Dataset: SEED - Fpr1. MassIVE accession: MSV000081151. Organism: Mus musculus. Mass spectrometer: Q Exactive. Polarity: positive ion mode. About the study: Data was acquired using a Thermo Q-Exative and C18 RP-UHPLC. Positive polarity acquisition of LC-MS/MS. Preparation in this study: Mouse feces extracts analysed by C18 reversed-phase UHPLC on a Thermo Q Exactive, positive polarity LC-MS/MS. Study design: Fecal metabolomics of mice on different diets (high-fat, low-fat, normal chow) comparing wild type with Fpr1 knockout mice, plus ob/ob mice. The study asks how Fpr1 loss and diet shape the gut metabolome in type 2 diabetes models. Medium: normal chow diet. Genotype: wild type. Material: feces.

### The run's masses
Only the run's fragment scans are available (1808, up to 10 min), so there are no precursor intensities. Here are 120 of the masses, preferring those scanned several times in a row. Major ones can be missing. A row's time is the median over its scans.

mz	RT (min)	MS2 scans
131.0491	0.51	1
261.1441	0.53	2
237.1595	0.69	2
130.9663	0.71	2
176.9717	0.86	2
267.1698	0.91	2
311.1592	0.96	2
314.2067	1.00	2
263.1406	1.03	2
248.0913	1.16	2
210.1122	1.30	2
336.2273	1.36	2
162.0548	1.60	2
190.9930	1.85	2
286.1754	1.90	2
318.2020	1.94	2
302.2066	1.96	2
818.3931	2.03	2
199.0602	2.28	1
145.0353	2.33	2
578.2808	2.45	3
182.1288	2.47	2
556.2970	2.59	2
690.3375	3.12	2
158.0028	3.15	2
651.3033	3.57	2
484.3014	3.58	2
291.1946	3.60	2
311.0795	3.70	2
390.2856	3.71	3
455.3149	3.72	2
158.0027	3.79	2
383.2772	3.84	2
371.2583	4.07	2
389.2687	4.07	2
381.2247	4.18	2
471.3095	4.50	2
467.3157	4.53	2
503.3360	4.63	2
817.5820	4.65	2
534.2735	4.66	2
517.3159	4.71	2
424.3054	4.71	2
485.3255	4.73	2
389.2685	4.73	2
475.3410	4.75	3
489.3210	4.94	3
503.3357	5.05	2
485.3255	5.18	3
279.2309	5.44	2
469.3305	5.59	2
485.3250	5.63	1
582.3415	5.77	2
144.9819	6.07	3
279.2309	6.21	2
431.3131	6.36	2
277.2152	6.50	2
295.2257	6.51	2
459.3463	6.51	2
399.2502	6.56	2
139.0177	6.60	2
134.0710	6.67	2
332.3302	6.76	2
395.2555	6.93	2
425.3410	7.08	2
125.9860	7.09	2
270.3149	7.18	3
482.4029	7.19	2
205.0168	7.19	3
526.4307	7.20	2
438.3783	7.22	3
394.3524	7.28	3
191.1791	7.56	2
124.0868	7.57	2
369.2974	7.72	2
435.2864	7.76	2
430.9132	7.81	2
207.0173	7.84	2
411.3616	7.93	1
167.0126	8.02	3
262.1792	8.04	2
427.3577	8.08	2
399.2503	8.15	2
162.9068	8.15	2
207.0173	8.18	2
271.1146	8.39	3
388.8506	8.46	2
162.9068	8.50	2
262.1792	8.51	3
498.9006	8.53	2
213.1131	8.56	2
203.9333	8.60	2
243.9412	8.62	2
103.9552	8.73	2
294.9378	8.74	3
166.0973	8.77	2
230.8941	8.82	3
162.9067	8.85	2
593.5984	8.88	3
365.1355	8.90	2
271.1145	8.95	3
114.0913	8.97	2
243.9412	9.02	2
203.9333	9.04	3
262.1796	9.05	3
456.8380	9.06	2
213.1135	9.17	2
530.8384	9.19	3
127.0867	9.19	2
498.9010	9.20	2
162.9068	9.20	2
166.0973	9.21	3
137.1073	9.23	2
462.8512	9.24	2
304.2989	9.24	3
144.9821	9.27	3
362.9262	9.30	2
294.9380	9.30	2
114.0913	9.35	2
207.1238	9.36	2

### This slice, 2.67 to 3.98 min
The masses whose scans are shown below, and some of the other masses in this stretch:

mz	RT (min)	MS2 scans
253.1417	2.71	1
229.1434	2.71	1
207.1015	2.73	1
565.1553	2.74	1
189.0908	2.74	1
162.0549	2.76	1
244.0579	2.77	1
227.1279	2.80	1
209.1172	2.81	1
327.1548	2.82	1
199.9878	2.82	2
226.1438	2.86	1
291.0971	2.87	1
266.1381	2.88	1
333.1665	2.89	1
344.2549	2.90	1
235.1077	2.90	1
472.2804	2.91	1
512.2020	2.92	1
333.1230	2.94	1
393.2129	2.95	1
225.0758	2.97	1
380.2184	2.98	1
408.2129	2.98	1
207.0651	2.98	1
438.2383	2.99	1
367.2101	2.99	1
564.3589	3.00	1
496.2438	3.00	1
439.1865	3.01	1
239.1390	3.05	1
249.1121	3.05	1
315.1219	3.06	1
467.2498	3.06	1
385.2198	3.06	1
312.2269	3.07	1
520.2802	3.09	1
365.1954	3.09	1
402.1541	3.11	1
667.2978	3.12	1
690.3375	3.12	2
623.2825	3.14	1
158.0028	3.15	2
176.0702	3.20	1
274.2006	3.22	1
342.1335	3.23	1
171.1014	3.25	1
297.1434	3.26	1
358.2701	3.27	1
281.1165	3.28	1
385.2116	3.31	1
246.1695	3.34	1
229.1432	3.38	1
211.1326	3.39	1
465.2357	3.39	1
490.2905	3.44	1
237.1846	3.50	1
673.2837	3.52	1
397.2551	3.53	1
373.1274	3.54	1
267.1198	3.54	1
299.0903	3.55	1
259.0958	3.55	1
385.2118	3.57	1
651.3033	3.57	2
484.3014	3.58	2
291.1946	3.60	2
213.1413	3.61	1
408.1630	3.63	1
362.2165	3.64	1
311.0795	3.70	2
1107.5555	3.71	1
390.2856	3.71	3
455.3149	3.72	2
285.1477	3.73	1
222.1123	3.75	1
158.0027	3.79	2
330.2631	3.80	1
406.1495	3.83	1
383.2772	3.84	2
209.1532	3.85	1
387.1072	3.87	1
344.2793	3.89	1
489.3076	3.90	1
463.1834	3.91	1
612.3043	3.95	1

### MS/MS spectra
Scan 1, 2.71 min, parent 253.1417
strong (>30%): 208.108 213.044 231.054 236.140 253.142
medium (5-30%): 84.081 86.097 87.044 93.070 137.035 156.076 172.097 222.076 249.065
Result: Small ions: 156.076 C6H10N3O2+, 93.070 C7H9+, 87.044 C4H7O2+, 86.097 C5H12N+, 84.081 C5H10N+. No formula scored well. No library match.

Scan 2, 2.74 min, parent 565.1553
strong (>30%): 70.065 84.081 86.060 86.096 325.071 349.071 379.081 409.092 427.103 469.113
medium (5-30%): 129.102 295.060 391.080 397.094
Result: Small ions: 129.102 C6H13N2O+, 86.096 C5H12N+, 86.060 C4H8NO+, 84.081 C5H10N+, 70.065 C4H8N+. No formula scored well. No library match.

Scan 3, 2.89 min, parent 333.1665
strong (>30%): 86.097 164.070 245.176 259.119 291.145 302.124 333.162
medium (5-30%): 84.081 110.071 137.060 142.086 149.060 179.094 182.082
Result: Neutral losses: CH5N to 302.124. Small ions: 142.086 C7H12NO2+, 110.071 C5H8N3+, 86.097 C5H12N+, 84.081 C5H10N+. Ranked ion formulas (unconfirmed): C15H21N6O3+ 0.24. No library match.

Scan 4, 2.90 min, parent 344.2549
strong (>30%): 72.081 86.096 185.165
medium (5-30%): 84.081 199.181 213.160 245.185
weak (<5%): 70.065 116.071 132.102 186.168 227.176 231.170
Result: Assigned ions: 185.165 C10H21N2O+, 86.096 C5H12N+, 72.081 C4H10N+. Ion C17H34N3O4+, likely [M+H]+ of C17H33N3O4; structure open. Likely class: Polypeptides.
Chance of each structure for C17H33N3O4 [M+H]+:
Val-Ile-Ile, CCC(C)C(NC(=O)C(NC(=O)C(N)C(C)C)C(C)CC)C(=O)O 0.06
Val-Ile-Leu, CCC(C)C(NC(=O)C(N)C(C)C)C(=O)NC(CC(C)C)C(=O)O 0.04
Val-Leu-Ile, CCC(C)C(NC(=O)C(CC(C)C)NC(=O)C(N)C(C)C)C(=O)O 0.03
something else 0.87

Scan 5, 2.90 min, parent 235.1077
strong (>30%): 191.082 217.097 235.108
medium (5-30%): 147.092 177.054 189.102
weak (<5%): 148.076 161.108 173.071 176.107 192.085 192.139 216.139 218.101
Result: Neutral losses: H2O to 217.097, CH2O2 to 189.102. Fragments: 217.097 C12H13N2O2+, 191.082 C10H11N2O2+. [M+H]+ of C12H14N2O3; best candidate, uncertain: 4-(2-hydroxyethyl)-6,7-dimethyl-1H-quinoxaline-2,3-dione, Cc1cc2[nH]c(=O)c(=O)n(CCO)c2cc1C.
Chance of each structure for C12H14N2O3 [M+H]+:
4-(2-hydroxyethyl)-6,7-dimethyl-1H-quinoxaline-2,3-dione, Cc1cc2[nH]c(=O)c(=O)n(CCO)c2cc1C 0.56
something else 0.44

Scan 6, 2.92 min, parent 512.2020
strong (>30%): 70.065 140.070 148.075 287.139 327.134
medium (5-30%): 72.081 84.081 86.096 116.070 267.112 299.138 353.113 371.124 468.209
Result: Best ion formula, uncertain: C26H30N3O8+.

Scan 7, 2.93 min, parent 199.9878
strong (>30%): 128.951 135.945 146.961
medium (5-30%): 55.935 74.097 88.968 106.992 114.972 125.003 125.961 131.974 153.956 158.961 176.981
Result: Reads as inorganic or metal-containing ion.

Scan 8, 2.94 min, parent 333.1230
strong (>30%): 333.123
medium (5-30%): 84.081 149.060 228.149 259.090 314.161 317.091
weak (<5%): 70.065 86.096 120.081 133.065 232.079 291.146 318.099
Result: Best ion formula, uncertain: C20H17N2O3+. A better scan would help confirm this.

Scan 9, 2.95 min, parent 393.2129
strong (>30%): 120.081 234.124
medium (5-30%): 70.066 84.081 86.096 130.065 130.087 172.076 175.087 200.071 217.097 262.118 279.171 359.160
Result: Assigned product ions: 234.124 C12H16N3O2+, 120.081 C8H10N+. Tentatively Asn-Phe-Leu, CC(C)CC(NC(=O)C(Cc1ccccc1)NC(=O)C(N)CC(N)=O)C(=O)O or a related isomer (C19H28N4O5, [M+H]+).
Chance of each structure for C19H28N4O5 [M+H]+:
Asn-Phe-Leu, CC(C)CC(NC(=O)C(Cc1ccccc1)NC(=O)C(N)CC(N)=O)C(=O)O 0.32
Asn-Phe-Ile, CCC(C)C(NC(=O)C(Cc1ccccc1)NC(=O)C(N)CC(N)=O)C(=O)O 0.09
something else 0.59

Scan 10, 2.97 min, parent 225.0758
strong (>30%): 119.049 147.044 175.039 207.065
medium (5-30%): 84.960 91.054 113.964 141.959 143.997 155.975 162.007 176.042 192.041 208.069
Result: Losses: H2O (water) to 207.065. Tentative: Sinapic acid (C11H12O5, [M+H]+), COc1cc(C=CC(=O)O)cc(OC)c1O, or a close isomer.

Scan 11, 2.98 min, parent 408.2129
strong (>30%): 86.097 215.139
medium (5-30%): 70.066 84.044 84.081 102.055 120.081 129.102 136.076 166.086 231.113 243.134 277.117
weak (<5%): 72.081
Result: Tentatively Ile-Glu-Phe, CCC(C)C(N)C(=O)NC(CCC(=O)O)C(=O)NC(Cc1ccccc1)C(=O)O or a related isomer (C20H29N3O6, [M+H]+).
Chance of each structure for C20H29N3O6 [M+H]+:
Ile-Glu-Phe, CCC(C)C(N)C(=O)NC(CCC(=O)O)C(=O)NC(Cc1ccccc1)C(=O)O 0.34
Leu-Glu-Phe, CC(C)CC(N)C(=O)NC(CCC(=O)O)C(=O)NC(Cc1ccccc1)C(=O)O 0.09
Glu-Ile-Phe, CCC(C)C(NC(=O)C(N)CCC(=O)O)C(=O)NC(Cc1ccccc1)C(=O)O 0.04
something else 0.53

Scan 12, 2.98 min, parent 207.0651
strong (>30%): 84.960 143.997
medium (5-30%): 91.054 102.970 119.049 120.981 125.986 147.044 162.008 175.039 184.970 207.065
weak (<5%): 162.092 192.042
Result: Appears at about the same time as scan 10, and the two masses fit one molecule, C11H12O5, as [M+H]+ there and [M+H-H2O]+ here. From this scan alone: Probably not a sample metabolite as such: calcium adduct ion, CaC5H15N2O4+.

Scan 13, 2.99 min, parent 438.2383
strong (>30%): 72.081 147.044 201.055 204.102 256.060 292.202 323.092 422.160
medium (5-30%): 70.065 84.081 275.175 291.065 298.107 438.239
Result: Likely Dicoumaroyl Spermidine, O=C(C=Cc1ccc(O)cc1)NCCCCNCCCNC(=O)C=Cc1ccc(O)cc1 or a close isomer (C25H31N3O4, [M+H]+). A better scan would help confirm this.
Chance of each structure for C25H31N3O4 [M+H]+:
Dicoumaroyl Spermidine, O=C(C=Cc1ccc(O)cc1)NCCCCNCCCNC(=O)C=Cc1ccc(O)cc1 0.37
O=C1CC(c2ccc(O)cc2)NCCCN(C(=O)C=Cc2ccc(O)cc2)CCCCN1 0.09
something else 0.54

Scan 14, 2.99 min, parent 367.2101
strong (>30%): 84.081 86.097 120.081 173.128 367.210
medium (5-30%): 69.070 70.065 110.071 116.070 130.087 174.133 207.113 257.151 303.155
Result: Small ions: 173.128 C8H17N2O2+, 120.081 C8H10N+, 110.071 C5H8N3+, 86.097 C5H12N+, 84.081 C5H10N+. No formula scored well. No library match.

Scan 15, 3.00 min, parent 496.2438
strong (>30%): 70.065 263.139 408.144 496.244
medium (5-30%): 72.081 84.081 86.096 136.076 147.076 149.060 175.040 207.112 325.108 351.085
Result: Ion C27H34N3O6+, likely [M+H]+ of C27H33N3O6; structure open. A better scan would help confirm this.
Chance of each structure for C27H33N3O6 [M+H]+:
COc1ccc2cc1Oc1cc(cc(OC)c1O)C=CC(=O)NCCCCNCCCNC(=O)C=C2 0.06
COc1cc2ccc1Oc1cc(cc(OC)c1O)C=CC(=O)NCCCCNCCCNC(=O)C=C2 (in silico) 0.04
COc1c2ccc(c1OC)Oc1cc(ccc1O)C=CC(=O)NCCCNCCCCNC(=O)C=C2 0.03
something else 0.87

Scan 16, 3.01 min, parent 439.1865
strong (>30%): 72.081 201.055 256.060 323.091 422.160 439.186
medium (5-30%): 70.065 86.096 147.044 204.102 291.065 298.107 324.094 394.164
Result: Neutral losses: NH3 to 422.160. Ion C24H27N2O6+, likely [M+H]+ of C24H26N2O6; structure open.

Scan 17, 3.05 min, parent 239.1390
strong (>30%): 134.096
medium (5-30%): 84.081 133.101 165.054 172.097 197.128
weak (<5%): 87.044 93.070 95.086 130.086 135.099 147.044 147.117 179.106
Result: Neutral losses: C2H2O to 197.128. Fragment formulas: 197.128 C10H17N2O2+, 134.096 C9H12N+, 133.101 C10H13+, 84.081 C5H10N+. Ion C12H19N2O3+, likely [M+H]+ of C12H18N2O3; structure open. Likely class: Carboxylic acids and derivatives.
Chance of each structure for C12H18N2O3 [M+H]+:
CC(=O)NC(CCCCn1cccc1)C(=O)O (in silico) 0.18
something else 0.82

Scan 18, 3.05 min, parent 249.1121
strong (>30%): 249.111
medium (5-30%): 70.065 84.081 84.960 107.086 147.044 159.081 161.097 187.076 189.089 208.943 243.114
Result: Small ions: 107.086 C8H11+, 84.081 C5H10N+, 70.065 C4H8N+. No formula scored well. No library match.

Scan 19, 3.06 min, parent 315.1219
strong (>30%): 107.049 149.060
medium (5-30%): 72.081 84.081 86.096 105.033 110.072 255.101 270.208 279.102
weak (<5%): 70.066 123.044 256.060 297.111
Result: Neutral losses: C2H4O2 to 255.101. Small ions: 107.049 C7H7O+, 86.096 C5H12N+, 84.081 C5H10N+, 72.081 C4H10N+. No formula scored well. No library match.

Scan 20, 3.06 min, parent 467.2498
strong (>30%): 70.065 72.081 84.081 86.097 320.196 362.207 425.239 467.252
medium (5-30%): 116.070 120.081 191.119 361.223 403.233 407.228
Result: Neutral losses: C2H2O to 425.239, C2H4O2 to 407.228, CH2O2 + H2O to 403.233. Ion C22H35N4O7+, likely [M+H]+ of C22H34N4O7; structure open. A better scan would help confirm this.

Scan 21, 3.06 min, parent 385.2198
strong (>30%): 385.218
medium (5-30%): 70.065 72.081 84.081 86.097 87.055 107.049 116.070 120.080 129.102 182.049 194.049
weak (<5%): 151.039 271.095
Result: Small ions: 120.080 C8H10N+, 116.070 C5H10NO2+, 86.097 C5H12N+, 84.081 C5H10N+, 70.065 C4H8N+. No formula scored well. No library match.

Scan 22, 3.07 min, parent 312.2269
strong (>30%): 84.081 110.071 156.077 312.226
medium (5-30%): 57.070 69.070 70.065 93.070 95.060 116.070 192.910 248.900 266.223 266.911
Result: Neutral losses: CH2O2 to 266.223. Small ions: 110.071 C5H8N3+, 95.060 C5H7N2+, 84.081 C5H10N+, 70.065 C4H8N+, 57.070 C4H9+. Ranked ion formulas (unconfirmed): C16H30N3O3+ 0.41. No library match.

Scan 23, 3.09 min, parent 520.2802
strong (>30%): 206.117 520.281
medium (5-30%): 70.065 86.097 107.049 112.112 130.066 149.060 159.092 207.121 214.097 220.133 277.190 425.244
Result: Small ions: 159.092 C10H11N2+, 112.112 C7H14N+, 107.049 C7H7O+, 86.097 C5H12N+, 70.065 C4H8N+. Ranked ion formulas (unconfirmed): C30H38N3O5+ 0.29. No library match.

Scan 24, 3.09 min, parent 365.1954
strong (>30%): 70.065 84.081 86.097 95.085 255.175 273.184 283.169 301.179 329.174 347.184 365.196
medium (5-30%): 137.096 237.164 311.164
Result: Neutral losses: 2 H2O to 329.174, 3 H2O to 311.164, CH2O2 + H2O to 301.179. Small ions: 137.096 C9H13O+, 95.085 C7H11+, 86.097 C5H12N+, 84.081 C5H10N+, 70.065 C4H8N+. No formula scored well. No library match.

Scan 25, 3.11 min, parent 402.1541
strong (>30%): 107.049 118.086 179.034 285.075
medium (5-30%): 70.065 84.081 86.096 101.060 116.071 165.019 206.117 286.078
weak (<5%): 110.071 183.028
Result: Ion C21H24NO7+, likely [M+H]+ of C21H23NO7; structure open.

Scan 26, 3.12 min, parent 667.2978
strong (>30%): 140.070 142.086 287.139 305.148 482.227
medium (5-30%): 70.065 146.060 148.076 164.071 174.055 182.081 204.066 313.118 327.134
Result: Ion C34H43N4O10+, likely [M+H]+ of C34H42N4O10; structure open.

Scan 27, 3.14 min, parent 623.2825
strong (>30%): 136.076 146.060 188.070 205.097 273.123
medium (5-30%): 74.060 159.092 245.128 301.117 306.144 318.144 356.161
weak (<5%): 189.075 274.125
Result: Best ion formula, uncertain: C31H39N6O8+.

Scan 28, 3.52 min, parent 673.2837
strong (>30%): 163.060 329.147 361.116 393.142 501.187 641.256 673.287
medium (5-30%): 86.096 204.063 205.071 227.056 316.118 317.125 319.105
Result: Ion C34H42N4NaO9+, likely [M+Na]+ of C34H42N4O9; structure open. This ion alone may not settle the call.

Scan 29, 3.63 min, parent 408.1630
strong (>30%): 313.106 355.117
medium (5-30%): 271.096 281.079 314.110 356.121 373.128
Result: Assigned product ions: 373.128 C20H21O7+, 355.117 C20H19O6+, 313.106 C18H17O5+. [M+NH4]+ of C20H22O8; best candidate, uncertain: COc1cc(CCC(=O)O)cc(-c2cc(CCC(=O)O)cc(OC)c2O)c1O. Likely class: Phenylpropanoic acids.
Chance of each structure for C20H22O8 [M+NH4]+:
COc1cc(CCC(=O)O)cc(-c2cc(CCC(=O)O)cc(OC)c2O)c1O 0.63
something else 0.37

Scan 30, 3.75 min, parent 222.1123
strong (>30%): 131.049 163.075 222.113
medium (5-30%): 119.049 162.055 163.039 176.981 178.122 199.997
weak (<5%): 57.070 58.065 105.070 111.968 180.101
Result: Neutral losses: CO2 to 178.122, C3H9N to 163.039, C3H9NO2 to 131.049. Ion C12H16NO3+, likely [M+H]+ of C12H15NO3; structure open.

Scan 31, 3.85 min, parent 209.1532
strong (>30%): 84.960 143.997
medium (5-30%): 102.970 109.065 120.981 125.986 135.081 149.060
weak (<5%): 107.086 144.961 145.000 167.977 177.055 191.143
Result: Best ion formula, uncertain: C13H21O2+. The call may need more than this one scan. Some main peaks are unassigned, so the spectrum may be mixed.

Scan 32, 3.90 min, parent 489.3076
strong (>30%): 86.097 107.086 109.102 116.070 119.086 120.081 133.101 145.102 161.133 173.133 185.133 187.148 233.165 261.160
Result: Ion C26H41N4O5+, likely [M+H]+ of C26H40N4O5; structure open. A better scan would help confirm this.

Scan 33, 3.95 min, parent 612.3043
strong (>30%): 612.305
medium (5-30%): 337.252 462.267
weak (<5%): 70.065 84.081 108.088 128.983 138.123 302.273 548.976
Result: Small ions: 84.081 C5H10N+, 70.065 C4H8N+. No formula scored well. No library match.

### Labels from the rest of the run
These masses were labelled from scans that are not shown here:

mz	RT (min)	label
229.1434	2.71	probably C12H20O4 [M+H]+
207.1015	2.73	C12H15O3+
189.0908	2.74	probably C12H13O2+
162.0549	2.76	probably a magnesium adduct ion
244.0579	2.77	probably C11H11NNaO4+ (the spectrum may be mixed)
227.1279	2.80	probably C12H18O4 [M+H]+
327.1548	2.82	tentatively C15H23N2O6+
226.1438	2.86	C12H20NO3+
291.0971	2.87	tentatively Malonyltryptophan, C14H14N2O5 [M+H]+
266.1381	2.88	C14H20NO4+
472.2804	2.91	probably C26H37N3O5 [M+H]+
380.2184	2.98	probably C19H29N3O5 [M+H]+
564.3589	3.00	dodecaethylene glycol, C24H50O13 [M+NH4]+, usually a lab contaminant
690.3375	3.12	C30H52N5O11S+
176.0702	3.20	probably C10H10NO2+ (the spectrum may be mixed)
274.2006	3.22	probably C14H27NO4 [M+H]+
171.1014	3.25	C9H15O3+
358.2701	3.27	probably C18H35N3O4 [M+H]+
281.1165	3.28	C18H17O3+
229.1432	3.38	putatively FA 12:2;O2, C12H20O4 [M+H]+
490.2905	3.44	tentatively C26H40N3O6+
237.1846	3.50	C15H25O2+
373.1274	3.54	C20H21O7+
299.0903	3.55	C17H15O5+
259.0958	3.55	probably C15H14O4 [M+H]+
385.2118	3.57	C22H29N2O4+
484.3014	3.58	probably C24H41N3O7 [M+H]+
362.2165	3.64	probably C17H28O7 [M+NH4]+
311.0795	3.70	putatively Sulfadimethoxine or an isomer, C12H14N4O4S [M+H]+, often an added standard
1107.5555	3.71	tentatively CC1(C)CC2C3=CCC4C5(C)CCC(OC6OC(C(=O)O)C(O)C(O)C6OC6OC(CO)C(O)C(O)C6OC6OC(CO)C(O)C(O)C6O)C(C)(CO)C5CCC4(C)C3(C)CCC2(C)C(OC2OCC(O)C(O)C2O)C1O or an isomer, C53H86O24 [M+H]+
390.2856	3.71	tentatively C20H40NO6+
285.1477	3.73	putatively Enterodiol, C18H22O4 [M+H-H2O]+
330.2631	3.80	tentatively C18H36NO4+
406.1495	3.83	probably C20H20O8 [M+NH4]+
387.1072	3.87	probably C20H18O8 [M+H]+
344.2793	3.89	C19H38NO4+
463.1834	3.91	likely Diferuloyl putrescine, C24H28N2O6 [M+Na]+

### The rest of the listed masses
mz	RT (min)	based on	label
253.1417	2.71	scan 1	no label
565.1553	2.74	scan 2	no label
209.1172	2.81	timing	probably [M+H-H2O]+ of the molecule that gives 227.1279 (C12H18O4)
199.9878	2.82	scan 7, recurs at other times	probably an inorganic or metal-containing ion (perhaps background, or a peak's tail)
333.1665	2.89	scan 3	no label
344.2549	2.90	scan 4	probably C17H33N3O4 [M+H]+
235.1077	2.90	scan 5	tentatively 4-(2-hydroxyethyl)-6,7-dimethyl-1H-quinoxaline-2,3-dione, C12H14N2O3 [M+H]+
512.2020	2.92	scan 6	tentatively C26H30N3O8+
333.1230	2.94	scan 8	tentatively C20H17N2O3+
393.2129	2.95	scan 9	tentatively Asn-Phe-Leu or an isomer, C19H28N4O5 [M+H]+
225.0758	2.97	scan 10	tentatively Sinapic acid or an isomer, C11H12O5 [M+H]+
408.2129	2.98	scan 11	tentatively Ile-Glu-Phe or an isomer, C20H29N3O6 [M+H]+
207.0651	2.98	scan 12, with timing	probably [M+H-H2O]+ of the molecule that gives 225.0758 (tentatively Sinapic acid or an isomer)
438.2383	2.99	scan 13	likely Dicoumaroyl Spermidine or an isomer, C25H31N3O4 [M+H]+
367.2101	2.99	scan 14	no label
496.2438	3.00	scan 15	probably C27H33N3O6 [M+H]+
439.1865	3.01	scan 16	probably C24H26N2O6 [M+H]+
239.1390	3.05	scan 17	probably C12H18N2O3 [M+H]+
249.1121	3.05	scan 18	no label
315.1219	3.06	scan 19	no label
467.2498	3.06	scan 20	probably C22H34N4O7 [M+H]+
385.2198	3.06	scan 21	no label
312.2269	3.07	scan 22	no label
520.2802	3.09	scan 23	no label
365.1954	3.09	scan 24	no label
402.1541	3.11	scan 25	probably C21H23NO7 [M+H]+
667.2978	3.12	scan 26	probably C34H42N4O10 [M+H]+
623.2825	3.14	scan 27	tentatively C31H39N6O8+
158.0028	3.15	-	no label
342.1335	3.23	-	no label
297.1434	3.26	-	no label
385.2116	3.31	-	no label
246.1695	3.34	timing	probably [M+NH4]+ of the molecule that gives 229.1432 (putatively FA 12:2;O2)
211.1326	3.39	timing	probably [M+H-H2O]+ of the molecule that gives 229.1432 (putatively FA 12:2;O2)
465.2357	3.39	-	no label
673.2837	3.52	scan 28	probably C34H42N4O9 [M+Na]+
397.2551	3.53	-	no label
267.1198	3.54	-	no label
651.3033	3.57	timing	probably [M+H]+ of the molecule that gives 673.2837 (C34H42N4O9)
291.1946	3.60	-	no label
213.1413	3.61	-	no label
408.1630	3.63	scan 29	tentatively COc1cc(CCC(=O)O)cc(-c2cc(CCC(=O)O)cc(OC)c2O)c1O, C20H22O8 [M+NH4]+
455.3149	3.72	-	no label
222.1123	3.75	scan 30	probably C12H15NO3 [M+H]+
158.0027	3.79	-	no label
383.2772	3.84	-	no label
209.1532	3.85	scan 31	tentatively C13H21O2+ (the spectrum may be mixed)
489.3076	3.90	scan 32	probably C26H40N4O5 [M+H]+
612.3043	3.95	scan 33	no label

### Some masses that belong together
- At 2.80 min, 2 masses probably come from one molecule, C12H18O4: 227.1279 [M+H]+ and 209.1172 [M+H-H2O]+.
- At 2.97 min, 2 masses probably come from one molecule, tentatively Sinapic acid or an isomer (C11H12O5): 225.0758 [M+H]+ and 207.0651 [M+H-H2O]+.
- At 3.38 min, 3 masses probably come from one molecule, putatively FA 12:2;O2 (C12H20O4): 229.1432 [M+H]+, 246.1695 [M+NH4]+ and 211.1326 [M+H-H2O]+.
- At 3.52 min, 2 masses probably come from one molecule, C34H42N4O9: 673.2837 [M+Na]+ and 651.3033 [M+H]+.